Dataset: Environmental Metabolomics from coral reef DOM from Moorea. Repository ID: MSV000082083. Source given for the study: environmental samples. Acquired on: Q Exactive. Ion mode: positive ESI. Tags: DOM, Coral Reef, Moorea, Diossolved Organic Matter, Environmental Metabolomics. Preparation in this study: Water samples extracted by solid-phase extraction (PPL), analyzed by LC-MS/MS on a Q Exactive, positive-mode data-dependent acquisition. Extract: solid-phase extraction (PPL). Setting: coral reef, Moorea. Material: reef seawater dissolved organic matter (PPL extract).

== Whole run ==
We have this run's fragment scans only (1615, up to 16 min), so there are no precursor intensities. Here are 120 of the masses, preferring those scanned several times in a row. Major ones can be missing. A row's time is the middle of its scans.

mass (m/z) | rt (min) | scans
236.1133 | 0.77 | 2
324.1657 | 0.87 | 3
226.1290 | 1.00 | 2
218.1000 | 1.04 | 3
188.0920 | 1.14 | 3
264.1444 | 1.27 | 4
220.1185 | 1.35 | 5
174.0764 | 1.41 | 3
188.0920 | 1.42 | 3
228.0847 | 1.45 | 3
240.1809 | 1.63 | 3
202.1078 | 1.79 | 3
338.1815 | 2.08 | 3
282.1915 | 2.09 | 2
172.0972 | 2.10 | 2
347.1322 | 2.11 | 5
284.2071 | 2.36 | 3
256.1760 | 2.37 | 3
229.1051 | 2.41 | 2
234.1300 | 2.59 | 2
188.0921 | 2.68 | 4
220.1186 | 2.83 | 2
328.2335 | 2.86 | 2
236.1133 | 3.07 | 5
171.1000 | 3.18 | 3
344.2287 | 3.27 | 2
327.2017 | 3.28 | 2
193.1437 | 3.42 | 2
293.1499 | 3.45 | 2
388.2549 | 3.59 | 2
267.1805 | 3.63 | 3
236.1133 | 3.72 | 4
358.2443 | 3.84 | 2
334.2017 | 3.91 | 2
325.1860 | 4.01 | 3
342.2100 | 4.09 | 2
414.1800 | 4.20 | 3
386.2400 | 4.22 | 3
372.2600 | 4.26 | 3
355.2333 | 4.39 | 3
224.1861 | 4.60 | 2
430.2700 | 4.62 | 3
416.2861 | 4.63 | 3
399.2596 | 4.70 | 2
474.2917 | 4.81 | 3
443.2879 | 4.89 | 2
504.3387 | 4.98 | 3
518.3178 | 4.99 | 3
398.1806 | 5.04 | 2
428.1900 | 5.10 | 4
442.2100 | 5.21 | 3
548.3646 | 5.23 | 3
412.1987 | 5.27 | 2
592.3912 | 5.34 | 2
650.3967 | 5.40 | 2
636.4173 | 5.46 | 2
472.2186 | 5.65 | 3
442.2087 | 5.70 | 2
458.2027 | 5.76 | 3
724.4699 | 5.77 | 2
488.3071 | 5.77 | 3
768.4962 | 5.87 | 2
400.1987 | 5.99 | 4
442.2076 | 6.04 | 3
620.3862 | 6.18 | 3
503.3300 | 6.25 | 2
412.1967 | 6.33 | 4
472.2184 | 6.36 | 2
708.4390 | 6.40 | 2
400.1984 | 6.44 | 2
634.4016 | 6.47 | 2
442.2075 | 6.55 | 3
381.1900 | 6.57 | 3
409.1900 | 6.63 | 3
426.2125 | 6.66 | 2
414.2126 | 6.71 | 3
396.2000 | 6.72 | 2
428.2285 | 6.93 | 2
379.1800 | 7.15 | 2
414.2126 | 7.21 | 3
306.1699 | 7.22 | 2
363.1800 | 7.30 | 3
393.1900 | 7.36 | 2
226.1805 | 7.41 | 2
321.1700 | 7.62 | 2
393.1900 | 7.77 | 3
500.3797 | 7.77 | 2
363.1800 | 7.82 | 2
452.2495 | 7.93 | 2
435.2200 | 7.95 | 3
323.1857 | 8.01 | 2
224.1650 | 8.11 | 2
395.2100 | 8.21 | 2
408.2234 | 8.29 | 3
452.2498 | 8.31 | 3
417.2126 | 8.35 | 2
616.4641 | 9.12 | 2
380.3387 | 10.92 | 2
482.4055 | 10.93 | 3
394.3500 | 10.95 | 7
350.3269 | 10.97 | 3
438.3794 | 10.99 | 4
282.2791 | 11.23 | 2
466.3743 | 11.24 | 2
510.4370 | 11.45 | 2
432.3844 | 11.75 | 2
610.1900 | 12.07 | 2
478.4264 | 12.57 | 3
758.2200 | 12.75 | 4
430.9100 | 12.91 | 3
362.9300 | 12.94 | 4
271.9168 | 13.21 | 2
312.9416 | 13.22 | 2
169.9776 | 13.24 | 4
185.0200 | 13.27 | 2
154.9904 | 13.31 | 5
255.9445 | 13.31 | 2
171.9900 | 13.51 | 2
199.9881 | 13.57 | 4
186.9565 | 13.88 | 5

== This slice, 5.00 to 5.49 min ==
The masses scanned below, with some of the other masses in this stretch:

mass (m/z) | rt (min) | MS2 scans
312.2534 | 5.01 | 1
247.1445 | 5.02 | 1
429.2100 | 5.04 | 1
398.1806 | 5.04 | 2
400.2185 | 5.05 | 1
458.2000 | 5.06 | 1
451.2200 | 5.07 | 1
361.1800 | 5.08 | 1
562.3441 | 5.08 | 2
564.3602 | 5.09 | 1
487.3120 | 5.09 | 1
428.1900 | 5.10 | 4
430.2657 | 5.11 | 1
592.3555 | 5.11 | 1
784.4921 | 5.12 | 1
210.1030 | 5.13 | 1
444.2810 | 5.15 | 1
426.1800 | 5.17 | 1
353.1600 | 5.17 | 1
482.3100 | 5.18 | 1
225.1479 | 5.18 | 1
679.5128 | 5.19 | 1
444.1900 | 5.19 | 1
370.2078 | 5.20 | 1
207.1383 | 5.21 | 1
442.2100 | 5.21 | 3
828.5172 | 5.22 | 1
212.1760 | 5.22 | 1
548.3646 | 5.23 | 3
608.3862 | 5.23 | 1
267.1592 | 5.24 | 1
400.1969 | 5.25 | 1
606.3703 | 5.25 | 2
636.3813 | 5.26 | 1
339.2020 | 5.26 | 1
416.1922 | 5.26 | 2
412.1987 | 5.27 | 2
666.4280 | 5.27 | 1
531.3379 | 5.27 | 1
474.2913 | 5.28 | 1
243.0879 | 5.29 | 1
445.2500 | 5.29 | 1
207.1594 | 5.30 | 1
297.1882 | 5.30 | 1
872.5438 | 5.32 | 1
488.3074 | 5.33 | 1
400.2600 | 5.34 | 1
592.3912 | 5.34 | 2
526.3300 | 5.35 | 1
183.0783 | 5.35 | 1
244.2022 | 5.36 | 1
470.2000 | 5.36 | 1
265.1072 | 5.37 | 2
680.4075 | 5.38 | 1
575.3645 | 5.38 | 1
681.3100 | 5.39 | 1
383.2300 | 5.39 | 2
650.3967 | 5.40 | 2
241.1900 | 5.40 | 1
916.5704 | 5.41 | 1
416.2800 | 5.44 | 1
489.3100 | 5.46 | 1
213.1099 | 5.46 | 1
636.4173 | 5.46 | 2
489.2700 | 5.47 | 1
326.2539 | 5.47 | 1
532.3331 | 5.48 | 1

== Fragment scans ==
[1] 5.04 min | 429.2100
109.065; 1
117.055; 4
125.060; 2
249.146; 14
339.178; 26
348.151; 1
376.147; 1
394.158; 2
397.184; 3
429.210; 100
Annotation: Candidate ion formulas, none certain: C19H34NaO9+ 0.28. Neutral losses: CH4O to 397.184, C6H12O6 to 249.146. By mass alone: 125.060 C7H9O2+, 117.055 C5H9O3+.

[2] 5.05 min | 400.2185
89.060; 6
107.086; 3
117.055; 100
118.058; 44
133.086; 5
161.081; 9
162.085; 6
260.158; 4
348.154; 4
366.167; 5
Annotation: Likely formula C16H30O10 ([M+NH4]+, ion C16H34NO10+). Estimated probability 0.91. Class: Carboxylic acids and derivatives. This scan alone may not settle the call.
Possible structures for C16H30O10 [M+NH4]+ (probability):
  COC(=O)COCCOCCOCCOCCOCCOCC(=O)OC 0.42
  O=C(O)CCOCCOCCOCCOCCOCCOCCC(=O)O 0.03
  not listed 0.55
Annotated peaks:
  89.060 C4H9O2+
  117.055 C5H9O3+
  133.086 C6H13O3+
  161.081 C7H13O4+

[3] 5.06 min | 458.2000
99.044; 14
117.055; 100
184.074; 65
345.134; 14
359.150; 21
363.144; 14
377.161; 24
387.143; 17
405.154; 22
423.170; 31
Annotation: By mass alone: 117.055 C5H9O3+, 99.044 C5H7O2+.

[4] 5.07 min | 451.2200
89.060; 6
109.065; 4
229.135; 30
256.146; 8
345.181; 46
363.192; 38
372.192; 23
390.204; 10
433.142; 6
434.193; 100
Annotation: Best ion formula, uncertain: C21H31N4O7+. Estimated probability 0.55.
Annotated peaks:
  89.060 C4H9O2+
  109.065 C7H9O+
  229.135 C14H17N2O+
  345.181 C19H25N2O4+ loss of C2H6N2O3
  363.192 C19H27N2O5+ loss of C2H4N2O2
  372.192 C20H26N3O4+ loss of CH5NO3
  390.204 C20H28N3O5+ loss of CH3NO2
  434.193 C21H28N3O7+ loss of NH3

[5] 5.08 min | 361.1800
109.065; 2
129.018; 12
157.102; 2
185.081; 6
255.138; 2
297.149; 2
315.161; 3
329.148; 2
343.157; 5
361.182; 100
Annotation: By mass alone: 157.102 C12H13+, 129.018 C5H5O4+, 109.065 C7H9O+.

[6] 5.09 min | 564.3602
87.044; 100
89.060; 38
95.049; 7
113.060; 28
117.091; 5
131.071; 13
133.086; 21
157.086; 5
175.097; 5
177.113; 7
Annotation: Likely dodecaethylene glycol, OCCOCCOCCOCCOCCOCCOCCOCCOCCOCCOCCOCCO (C24H50O13, [M+NH4]+). Estimated probability 0.86. Class: Organooxygen compounds.
Possible structures for C24H50O13 [M+NH4]+ (probability):
  dodecaethylene glycol, OCCOCCOCCOCCOCCOCCOCCOCCOCCOCCOCCOCCO 0.86
  not listed 0.14
Annotated peaks:
  87.044 C4H7O2+
  89.060 C4H9O2+ (*CCOCCO)
  95.049 C6H7O+
  113.060 C6H9O2+
  117.091 C6H13O2+
  131.071 C6H11O3+
  133.086 C6H13O3+ (*CCOCCOCCO)
  157.086 C8H13O3+
  175.097 C8H15O4+
  177.113 C8H17O4+ (*CCOCCOCCOCCO)

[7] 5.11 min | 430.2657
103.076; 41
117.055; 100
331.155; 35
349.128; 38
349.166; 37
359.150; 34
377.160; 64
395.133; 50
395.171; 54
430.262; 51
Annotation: By mass alone: 117.055 C5H9O3+, 103.076 C5H11O2+.

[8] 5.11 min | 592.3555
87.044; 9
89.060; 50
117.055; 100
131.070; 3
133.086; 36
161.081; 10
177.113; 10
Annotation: Likely COC(=O)COCCOCCOCCOCCOCCOCCOCCOCCOCCOCCOCCO (C25H50O14, [M+NH4]+). Estimated probability 0.74. Class: Carboxylic acids and derivatives.
Possible structures for C25H50O14 [M+NH4]+ (probability):
  COC(=O)COCCOCCOCCOCCOCCOCCOCCOCCOCCOCCOCCO 0.74
  not listed 0.26
Annotated peaks:
  87.044 C4H7O2+
  89.060 C4H9O2+ (*CCOCCO)
  117.055 C5H9O3+
  133.086 C6H13O3+ (*CCOCCOCCO)
  161.081 C7H13O4+
  177.113 C8H17O4+ (*CCOCCOCCOCCO)

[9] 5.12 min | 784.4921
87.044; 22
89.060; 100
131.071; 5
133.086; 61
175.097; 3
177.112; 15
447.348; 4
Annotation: Likely HO-PEG17-OH, OCCOCCOCCOCCOCCOCCOCCOCCOCCOCCOCCOCCOCCOCCOCCOCCOCCO (C34H70O18, [M+NH4]+). Estimated probability 0.87. Class: Organooxygen compounds.
Possible structures for C34H70O18 [M+NH4]+ (probability):
  HO-PEG17-OH, OCCOCCOCCOCCOCCOCCOCCOCCOCCOCCOCCOCCOCCOCCOCCOCCOCCO 0.87
  not listed 0.13
Annotated peaks:
  87.044 C4H7O2+
  89.060 C4H9O2+ (*CCOCCO)
  131.071 C6H11O3+
  133.086 C6H13O3+ (*CCOCCOCCO)
  177.112 C8H17O4+ (*CCOCCOCCOCCO)

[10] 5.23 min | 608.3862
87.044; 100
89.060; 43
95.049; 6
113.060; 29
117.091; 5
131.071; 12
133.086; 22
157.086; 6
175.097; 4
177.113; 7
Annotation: Likely HO-PEG13-OH, OCCOCCOCCOCCOCCOCCOCCOCCOCCOCCOCCOCCOCCO (C26H54O14, [M+NH4]+). Estimated probability 0.79. Class: Organooxygen compounds.
Possible structures for C26H54O14 [M+NH4]+ (probability):
  HO-PEG13-OH, OCCOCCOCCOCCOCCOCCOCCOCCOCCOCCOCCOCCOCCO 0.79
  not listed 0.21
Annotated peaks:
  87.044 C4H7O2+
  89.060 C4H9O2+ (*CCOCCO)
  95.049 C6H7O+
  113.060 C6H9O2+
  117.091 C6H13O2+
  131.071 C6H11O3+
  133.086 C6H13O3+ (*CCOCCOCCO)
  157.086 C8H13O3+
  175.097 C8H15O4+
  177.113 C8H17O4+ (*CCOCCOCCOCCO)

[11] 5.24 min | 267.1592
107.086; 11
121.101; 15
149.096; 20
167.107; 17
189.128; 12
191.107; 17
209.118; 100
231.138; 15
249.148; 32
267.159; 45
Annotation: Composition C15H23O4+; not identified further. Estimated probability 1.00.
Annotated peaks:
  107.086 C8H11+ loss of C7H12O4
  121.101 C9H13+ loss of C6H10O4
  149.096 C10H13O+ loss of C5H10O3
  167.107 C10H15O2+ loss of C5H8O2
  189.128 C13H17O+ loss of C2H6O3
  191.107 C12H15O2+ loss of C3H8O2
  209.118 C12H17O3+ loss of C3H6O
  231.138 C15H19O2+ loss of 2 H2O
  249.148 C15H21O3+ loss of H2O
  267.159 precursor

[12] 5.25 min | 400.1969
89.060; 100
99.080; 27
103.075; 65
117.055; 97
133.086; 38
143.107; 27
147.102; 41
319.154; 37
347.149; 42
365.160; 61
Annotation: Likely formula C19H26O8 ([M+NH4]+, ion C19H30NO8+). Estimated probability 0.97.
Annotated peaks:
  89.060 C4H9O2+
  99.080 C6H11O+
  103.075 C5H11O2+
  117.055 C5H9O3+
  133.086 C6H13O3+
  143.107 C8H15O2+
  147.102 C7H15O3+
  319.154 C18H23O5+
  347.149 C19H23O6+ loss of 2 H2O + NH3
  365.160 C19H25O7+ loss of H2O + NH3

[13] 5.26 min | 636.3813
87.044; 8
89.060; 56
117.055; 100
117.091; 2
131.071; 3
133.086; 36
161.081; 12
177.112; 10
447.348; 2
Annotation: Likely COC(=O)COCCOCCOCCOCCOCCOCCOCCOCCOCCOCCOCCOCCO (C27H54O15, [M+NH4]+). Estimated probability 0.73.
Possible structures for C27H54O15 [M+NH4]+ (probability):
  COC(=O)COCCOCCOCCOCCOCCOCCOCCOCCOCCOCCOCCOCCO 0.73
  O=C(O)CCOCCOCCOCCOCCOCCOCCOCCOCCOCCOCCOCCOCCO 0.06
  not listed 0.21
Annotated peaks:
  87.044 C4H7O2+
  89.060 C4H9O2+ (*CCOCCO)
  117.055 C5H9O3+
  133.086 C6H13O3+ (*CCOCCOCCO)
  161.081 C7H13O4+
  177.112 C8H17O4+ (*CCOCCOCCOCCO)

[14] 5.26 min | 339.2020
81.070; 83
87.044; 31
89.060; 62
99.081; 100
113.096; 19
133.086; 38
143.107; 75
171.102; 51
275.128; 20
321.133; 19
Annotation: Best ion formula, uncertain: C15H31O8+. Estimated probability 0.56.
Annotated peaks:
  81.070 C6H9+
  87.044 C4H7O2+
  89.060 C4H9O2+
  99.081 C6H11O+
  113.096 C7H13O+
  133.086 C6H13O3+
  143.107 C8H15O2+ loss of C7H16O6
  171.102 C9H15O3+

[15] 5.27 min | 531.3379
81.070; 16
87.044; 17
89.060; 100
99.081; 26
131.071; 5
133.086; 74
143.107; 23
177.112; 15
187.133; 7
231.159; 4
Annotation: Likely formula C24H50O12 ([M+H]+, ion C24H51O12+). Estimated probability 0.79.
Possible structures for C24H50O12 [M+H]+ (probability):
  CCC(COCCOCCOCCO)(COCCOCCOCCO)COCCOCCOCCO 0.12
  OCCOCCOCCOCCOCCOCCCCC(O)COCCOCCOCCOCCO (in silico) 0.05
  not listed 0.83
Annotated peaks:
  81.070 C6H9+
  87.044 C4H7O2+
  89.060 C4H9O2+
  99.081 C6H11O+
  131.071 C6H11O3+
  133.086 C6H13O3+
  143.107 C8H15O2+
  177.112 C8H17O4+
  187.133 C10H19O3+
  231.159 C12H23O4+

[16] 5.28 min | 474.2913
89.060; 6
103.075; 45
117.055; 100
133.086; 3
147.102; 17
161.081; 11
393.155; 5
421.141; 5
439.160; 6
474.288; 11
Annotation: [M+NH4]+ of C20H40O11; a weak lead is COCCOCCOCCOCCOCCOCCOCCOCCOCC(=O)OC or something close to it. Estimated probability 0.51. Class: Carboxylic acids and derivatives.
Possible structures for C20H40O11 [M+NH4]+ (probability):
  COCCOCCOCCOCCOCCOCCOCCOCCOCC(=O)OC 0.37
  COCCOCCOCCOCCOCCOCCOCCOCCOCCC(=O)O 0.05
  not listed 0.58
Annotated peaks:
  89.060 C4H9O2+
  103.075 C5H11O2+
  117.055 C5H9O3+
  147.102 C7H15O3+
  161.081 C7H13O4+
  474.288 precursor

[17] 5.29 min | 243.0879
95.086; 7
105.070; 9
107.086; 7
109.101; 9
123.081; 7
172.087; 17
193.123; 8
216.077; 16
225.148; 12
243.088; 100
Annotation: Likely lumichrome, Cc1cc2nc3[nH]c(=O)[nH]c(=O)c3nc2cc1C or a close isomer (C12H10N4O2, [M+H]+).

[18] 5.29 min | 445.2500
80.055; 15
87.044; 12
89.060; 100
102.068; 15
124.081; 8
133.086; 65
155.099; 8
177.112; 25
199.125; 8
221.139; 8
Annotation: By mass alone: 133.086 C6H13O3+, 89.060 C4H9O2+, 87.044 C4H7O2+.

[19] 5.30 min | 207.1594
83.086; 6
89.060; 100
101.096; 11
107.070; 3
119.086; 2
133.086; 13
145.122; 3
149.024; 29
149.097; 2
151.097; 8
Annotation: [M+H]+ of C10H22O4: Triethylene glycol monobutyl ether, CCCCOCCOCCOCCO. Estimated probability 0.95. Class: Organooxygen compounds.
Possible structures for C10H22O4 [M+H]+ (probability):
  Triethylene glycol monobutyl ether, CCCCOCCOCCOCCO 0.95
  not listed 0.05
Annotated peaks:
  83.086 C6H11+
  89.060 C4H9O2+ (*CCOCCO)
  101.096 C6H13O+ (*CCOCCCC)
  133.086 C6H13O3+ (*CCOCCOCCO)
  151.097 C6H15O4+ (*OCCOCCOCCO)

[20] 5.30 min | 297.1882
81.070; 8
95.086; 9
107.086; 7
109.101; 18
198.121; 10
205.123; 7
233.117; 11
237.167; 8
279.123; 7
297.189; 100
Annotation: Neutral losses: C2H4O2 to 237.167. By mass alone: 109.101 C8H13+, 107.086 C8H11+, 95.086 C7H11+, 81.070 C6H9+.

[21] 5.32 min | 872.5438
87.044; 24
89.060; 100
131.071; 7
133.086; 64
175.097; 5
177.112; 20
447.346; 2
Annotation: Likely OCCOCCOCCOCCOCCOCCOCCOCCOCCOCCOCCOCCOCCOCCOCCOCCOCCOCCOCCO (C38H78O20, [M+NH4]+). Estimated probability 0.73. Class: Organooxygen compounds.
Possible structures for C38H78O20 [M+NH4]+ (probability):
  OCCOCCOCCOCCOCCOCCOCCOCCOCCOCCOCCOCCOCCOCCOCCOCCOCCOCCOCCO 0.73
  not listed 0.27
Annotated peaks:
  87.044 C4H7O2+
  89.060 C4H9O2+ (*CCOCCO)
  131.071 C6H11O3+
  133.086 C6H13O3+ (*CCOCCOCCO)
  175.097 C8H15O4+
  177.112 C8H17O4+ (*CCOCCOCCOCCO)

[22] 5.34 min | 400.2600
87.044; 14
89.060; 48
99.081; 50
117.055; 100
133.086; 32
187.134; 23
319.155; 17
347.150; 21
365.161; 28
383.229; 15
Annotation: By mass alone: 133.086 C6H13O3+, 117.055 C5H9O3+, 99.081 C6H11O+, 89.060 C4H9O2+, 87.044 C4H7O2+.

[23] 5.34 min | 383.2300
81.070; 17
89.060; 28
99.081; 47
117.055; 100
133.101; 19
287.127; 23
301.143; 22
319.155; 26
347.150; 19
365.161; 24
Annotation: By mass alone: 133.101 C10H13+, 117.055 C5H9O3+, 99.081 C6H11O+, 89.060 C4H9O2+, 81.070 C6H9+.

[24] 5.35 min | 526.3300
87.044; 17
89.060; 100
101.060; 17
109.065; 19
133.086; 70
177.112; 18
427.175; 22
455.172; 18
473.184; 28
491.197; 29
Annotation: Candidate ion formulas, none certain: C28H49NO6P+ 0.27. By mass alone: 133.086 C6H13O3+, 109.065 C7H9O+, 101.060 C5H9O2+, 89.060 C4H9O2+, 87.044 C4H7O2+.

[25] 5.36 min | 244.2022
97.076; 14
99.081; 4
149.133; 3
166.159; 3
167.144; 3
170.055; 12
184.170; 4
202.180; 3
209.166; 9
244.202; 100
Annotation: Likely formula C12H25N3O2 ([M+H]+, ion C12H26N3O2+). This scan alone may not settle the call. Estimated probability 0.76.
Annotated peaks:
  97.076 C5H9N2+ loss of C7H17NO2
  99.081 C6H11O+ loss of C6H15N3O
  149.133 C11H17+
  166.159 C11H20N+ loss of CH6N2O2
  167.144 C11H19O+ loss of CH7N3O
  184.170 C11H22NO+ loss of CH4N2O
  202.180 C11H24NO2+ loss of CH2N2
  209.166 C12H21N2O+ loss of H2O + NH3
  244.202 precursor

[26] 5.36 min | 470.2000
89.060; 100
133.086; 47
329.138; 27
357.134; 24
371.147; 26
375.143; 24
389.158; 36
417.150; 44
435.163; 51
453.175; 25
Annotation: Candidate ion formulas, none certain: C18H36N3O7S2+ 0.14. Neutral losses: H2O + NH3 to 435.163. By mass alone: 133.086 C6H13O3+, 89.060 C4H9O2+.

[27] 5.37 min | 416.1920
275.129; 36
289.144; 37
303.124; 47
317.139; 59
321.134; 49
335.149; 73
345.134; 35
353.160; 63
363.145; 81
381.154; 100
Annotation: Likely formula C19H26O9 ([M+NH4]+, ion C19H30NO9+). Estimated probability 0.90.
Annotated peaks:
  275.129 C16H19O4+
  289.144 C17H21O4+
  303.124 C17H19O5+
  317.139 C18H21O5+
  321.134 C17H21O6+
  335.149 C18H23O6+
  345.134 C19H21O6+
  353.160 C18H25O7+ loss of CH5NO2
  363.145 C19H23O7+ loss of 2 H2O + NH3
  381.154 C19H25O8+ loss of H2O + NH3

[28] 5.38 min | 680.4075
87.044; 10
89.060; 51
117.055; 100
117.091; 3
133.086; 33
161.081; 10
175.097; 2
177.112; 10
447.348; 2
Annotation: [M+NH4]+ of C29H58O16; best candidate, uncertain: COC(=O)COCCOCCOCCOCCOCCOCCOCCOCCOCCOCCOCCOCCOCCO. Estimated probability 0.69. Class: Carboxylic acids and derivatives.
Possible structures for C29H58O16 [M+NH4]+ (probability):
  COC(=O)COCCOCCOCCOCCOCCOCCOCCOCCOCCOCCOCCOCCOCCO 0.69
  O=C(O)CCOCCOCCOCCOCCOCCOCCOCCOCCOCCOCCOCCOCCOCCO 0.03
  not listed 0.28
Annotated peaks:
  87.044 C4H7O2+
  89.060 C4H9O2+
  117.055 C5H9O3+
  133.086 C6H13O3+
  161.081 C7H13O4+
  177.112 C8H17O4+

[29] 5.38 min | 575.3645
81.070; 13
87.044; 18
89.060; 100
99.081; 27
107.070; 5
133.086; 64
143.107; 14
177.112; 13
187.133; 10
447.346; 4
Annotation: Likely formula C26H54O13 ([M+H]+, ion C26H55O13+). Estimated probability 0.80. Class: Organooxygen compounds.
Possible structures for C26H54O13 [M+H]+ (probability):
  CCC(CO)(COCCOCCOCCOCCOCCO)COCCOCCOCCOCCOCCO (in silico) 0.11
  not listed 0.89
Annotated peaks:
  81.070 C6H9+
  87.044 C4H7O2+
  89.060 C4H9O2+
  99.081 C6H11O+
  107.070 C4H11O3+
  133.086 C6H13O3+
  143.107 C8H15O2+
  177.112 C8H17O4+
  187.133 C10H19O3+

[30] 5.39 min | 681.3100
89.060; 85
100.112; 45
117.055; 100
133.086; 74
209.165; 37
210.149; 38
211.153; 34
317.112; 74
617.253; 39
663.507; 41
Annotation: By mass alone: 133.086 C6H13O3+, 117.055 C5H9O3+, 100.112 C6H14N+, 89.060 C4H9O2+.

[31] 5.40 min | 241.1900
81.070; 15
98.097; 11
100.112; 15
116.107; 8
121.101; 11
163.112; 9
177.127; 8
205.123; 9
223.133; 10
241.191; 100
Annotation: Possibly a dimer of the ion at 121.101. By mass alone: 121.101 C9H13+, 116.107 C6H14NO+, 100.112 C6H14N+, 98.097 C6H12N+, 81.070 C6H9+.

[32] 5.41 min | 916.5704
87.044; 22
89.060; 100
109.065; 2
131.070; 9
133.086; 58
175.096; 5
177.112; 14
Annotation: Likely OCCOCCOCCOCCOCCOCCOCCOCCOCCOCCOCCOCCOCCOCCOCCOCCOCCOCCOCCOCCO (C40H82O21, [M+NH4]+). Estimated probability 0.77. Class: Organooxygen compounds.
Possible structures for C40H82O21 [M+NH4]+ (probability):
  OCCOCCOCCOCCOCCOCCOCCOCCOCCOCCOCCOCCOCCOCCOCCOCCOCCOCCOCCOCCO 0.77
  not listed 0.23
Annotated peaks:
  87.044 C4H7O2+
  89.060 C4H9O2+ (*CCOCCO)
  131.070 C6H11O3+
  133.086 C6H13O3+ (*CCOCCOCCO)
  177.112 C8H17O4+ (*CCOCCOCCOCCO)

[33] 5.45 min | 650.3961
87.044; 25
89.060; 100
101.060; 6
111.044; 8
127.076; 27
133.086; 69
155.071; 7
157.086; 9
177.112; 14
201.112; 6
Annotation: Likely formula C28H56O15 ([M+NH4]+, ion C28H60NO15+). Estimated probability 0.87.
Annotated peaks:
  87.044 C4H7O2+
  89.060 C4H9O2+
  101.060 C5H9O2+
  111.044 C6H7O2+
  127.076 C7H11O2+
  133.086 C6H13O3+
  155.071 C8H11O3+
  157.086 C8H13O3+
  177.112 C8H17O4+
  201.112 C10H17O4+

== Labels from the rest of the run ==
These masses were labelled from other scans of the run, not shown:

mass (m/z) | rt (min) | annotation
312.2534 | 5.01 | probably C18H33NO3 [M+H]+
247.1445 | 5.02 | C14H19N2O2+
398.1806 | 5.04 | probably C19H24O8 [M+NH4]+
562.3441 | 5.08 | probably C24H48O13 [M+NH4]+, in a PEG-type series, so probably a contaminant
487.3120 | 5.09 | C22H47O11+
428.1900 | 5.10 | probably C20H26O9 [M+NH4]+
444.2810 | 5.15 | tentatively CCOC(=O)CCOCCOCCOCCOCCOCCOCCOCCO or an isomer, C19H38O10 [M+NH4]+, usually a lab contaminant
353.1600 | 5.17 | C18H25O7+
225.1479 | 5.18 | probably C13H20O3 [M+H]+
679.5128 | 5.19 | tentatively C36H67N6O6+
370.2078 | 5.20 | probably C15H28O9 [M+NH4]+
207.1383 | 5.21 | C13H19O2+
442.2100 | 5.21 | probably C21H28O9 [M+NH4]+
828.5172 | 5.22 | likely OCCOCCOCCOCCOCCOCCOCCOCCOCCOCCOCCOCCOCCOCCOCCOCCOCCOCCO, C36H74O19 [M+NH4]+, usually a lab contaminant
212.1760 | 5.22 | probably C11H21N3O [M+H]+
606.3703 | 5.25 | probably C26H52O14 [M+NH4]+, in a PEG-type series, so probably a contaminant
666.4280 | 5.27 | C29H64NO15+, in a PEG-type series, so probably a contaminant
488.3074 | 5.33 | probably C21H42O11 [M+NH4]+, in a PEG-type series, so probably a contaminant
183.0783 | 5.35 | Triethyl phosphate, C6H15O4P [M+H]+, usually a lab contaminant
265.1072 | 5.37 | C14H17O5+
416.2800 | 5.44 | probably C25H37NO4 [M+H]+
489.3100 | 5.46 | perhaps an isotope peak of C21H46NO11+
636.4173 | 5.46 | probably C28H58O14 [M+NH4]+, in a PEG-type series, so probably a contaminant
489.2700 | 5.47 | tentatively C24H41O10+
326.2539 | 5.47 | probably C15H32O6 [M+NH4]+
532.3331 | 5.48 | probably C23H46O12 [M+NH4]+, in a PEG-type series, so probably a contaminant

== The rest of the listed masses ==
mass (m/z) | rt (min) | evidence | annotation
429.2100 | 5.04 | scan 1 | unlabelled
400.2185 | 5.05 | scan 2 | probably C16H30O10 [M+NH4]+
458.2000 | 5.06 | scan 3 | unlabelled
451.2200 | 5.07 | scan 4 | tentatively C21H31N4O7+
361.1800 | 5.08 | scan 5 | unlabelled
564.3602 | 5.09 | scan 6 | likely dodecaethylene glycol, C24H50O13 [M+NH4]+, usually a lab contaminant
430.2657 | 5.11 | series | likely an ethoxylated polymer, in a series 44.026 Da apart in neutral mass
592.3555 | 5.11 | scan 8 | likely COC(=O)COCCOCCOCCOCCOCCOCCOCCOCCOCCOCCOCCO, C25H50O14 [M+NH4]+, usually a lab contaminant
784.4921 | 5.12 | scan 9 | likely HO-PEG17-OH, C34H70O18 [M+NH4]+, usually a lab contaminant
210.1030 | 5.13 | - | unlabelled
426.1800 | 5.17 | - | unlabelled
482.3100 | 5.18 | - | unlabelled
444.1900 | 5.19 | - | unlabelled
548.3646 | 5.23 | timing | probably [M+NH4]+ of the molecule that gives 531.3379 (C24H50O12)
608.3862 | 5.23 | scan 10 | likely HO-PEG13-OH, C26H54O14 [M+NH4]+, usually a lab contaminant
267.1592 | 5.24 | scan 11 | C15H23O4+
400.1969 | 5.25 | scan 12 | probably C19H26O8 [M+NH4]+
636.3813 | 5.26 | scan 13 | likely COC(=O)COCCOCCOCCOCCOCCOCCOCCOCCOCCOCCOCCOCCO, C27H54O15 [M+NH4]+, usually a lab contaminant
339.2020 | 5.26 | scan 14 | tentatively C15H31O8+
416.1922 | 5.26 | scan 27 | probably C19H26O9 [M+NH4]+
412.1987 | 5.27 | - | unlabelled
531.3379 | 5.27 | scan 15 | probably C24H50O12 [M+H]+
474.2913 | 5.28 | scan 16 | tentatively COCCOCCOCCOCCOCCOCCOCCOCCOCC(=O)OC or an isomer, C20H40O11 [M+NH4]+, usually a lab contaminant
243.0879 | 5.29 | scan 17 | likely lumichrome or an isomer, C12H10N4O2 [M+H]+
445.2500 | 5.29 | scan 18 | unlabelled
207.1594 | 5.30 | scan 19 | Triethylene glycol monobutyl ether, C10H22O4 [M+H]+, usually a lab contaminant
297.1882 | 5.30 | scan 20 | unlabelled
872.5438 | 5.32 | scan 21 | likely OCCOCCOCCOCCOCCOCCOCCOCCOCCOCCOCCOCCOCCOCCOCCOCCOCCOCCOCCO, C38H78O20 [M+NH4]+, usually a lab contaminant
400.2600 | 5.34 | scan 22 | unlabelled
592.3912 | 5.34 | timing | probably [M+NH4]+ of the molecule that gives 575.3645 (C26H54O13)
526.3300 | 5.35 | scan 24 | unlabelled
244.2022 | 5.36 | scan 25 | probably C12H25N3O2 [M+H]+
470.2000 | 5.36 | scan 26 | unlabelled
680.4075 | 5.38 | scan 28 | tentatively COC(=O)COCCOCCOCCOCCOCCOCCOCCOCCOCCOCCOCCOCCOCCO, C29H58O16 [M+NH4]+, usually a lab contaminant
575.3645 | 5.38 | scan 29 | probably C26H54O13 [M+H]+
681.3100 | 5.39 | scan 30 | unlabelled
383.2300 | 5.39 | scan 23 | unlabelled
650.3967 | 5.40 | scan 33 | probably C28H56O15 [M+NH4]+, in a PEG-type series, so probably a contaminant
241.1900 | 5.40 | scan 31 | unlabelled
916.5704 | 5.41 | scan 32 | likely OCCOCCOCCOCCOCCOCCOCCOCCOCCOCCOCCOCCOCCOCCOCCOCCOCCOCCOCCOCCO, C40H82O21 [M+NH4]+, usually a lab contaminant
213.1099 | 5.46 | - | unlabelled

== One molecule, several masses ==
- At 5.27 min, 2 masses probably come from one molecule, C24H50O12: 531.3379 [M+H]+ and 548.3646 [M+NH4]+.
- At 5.38 min, 2 masses probably come from one molecule, C26H54O13: 575.3645 [M+H]+ and 592.3912 [M+NH4]+.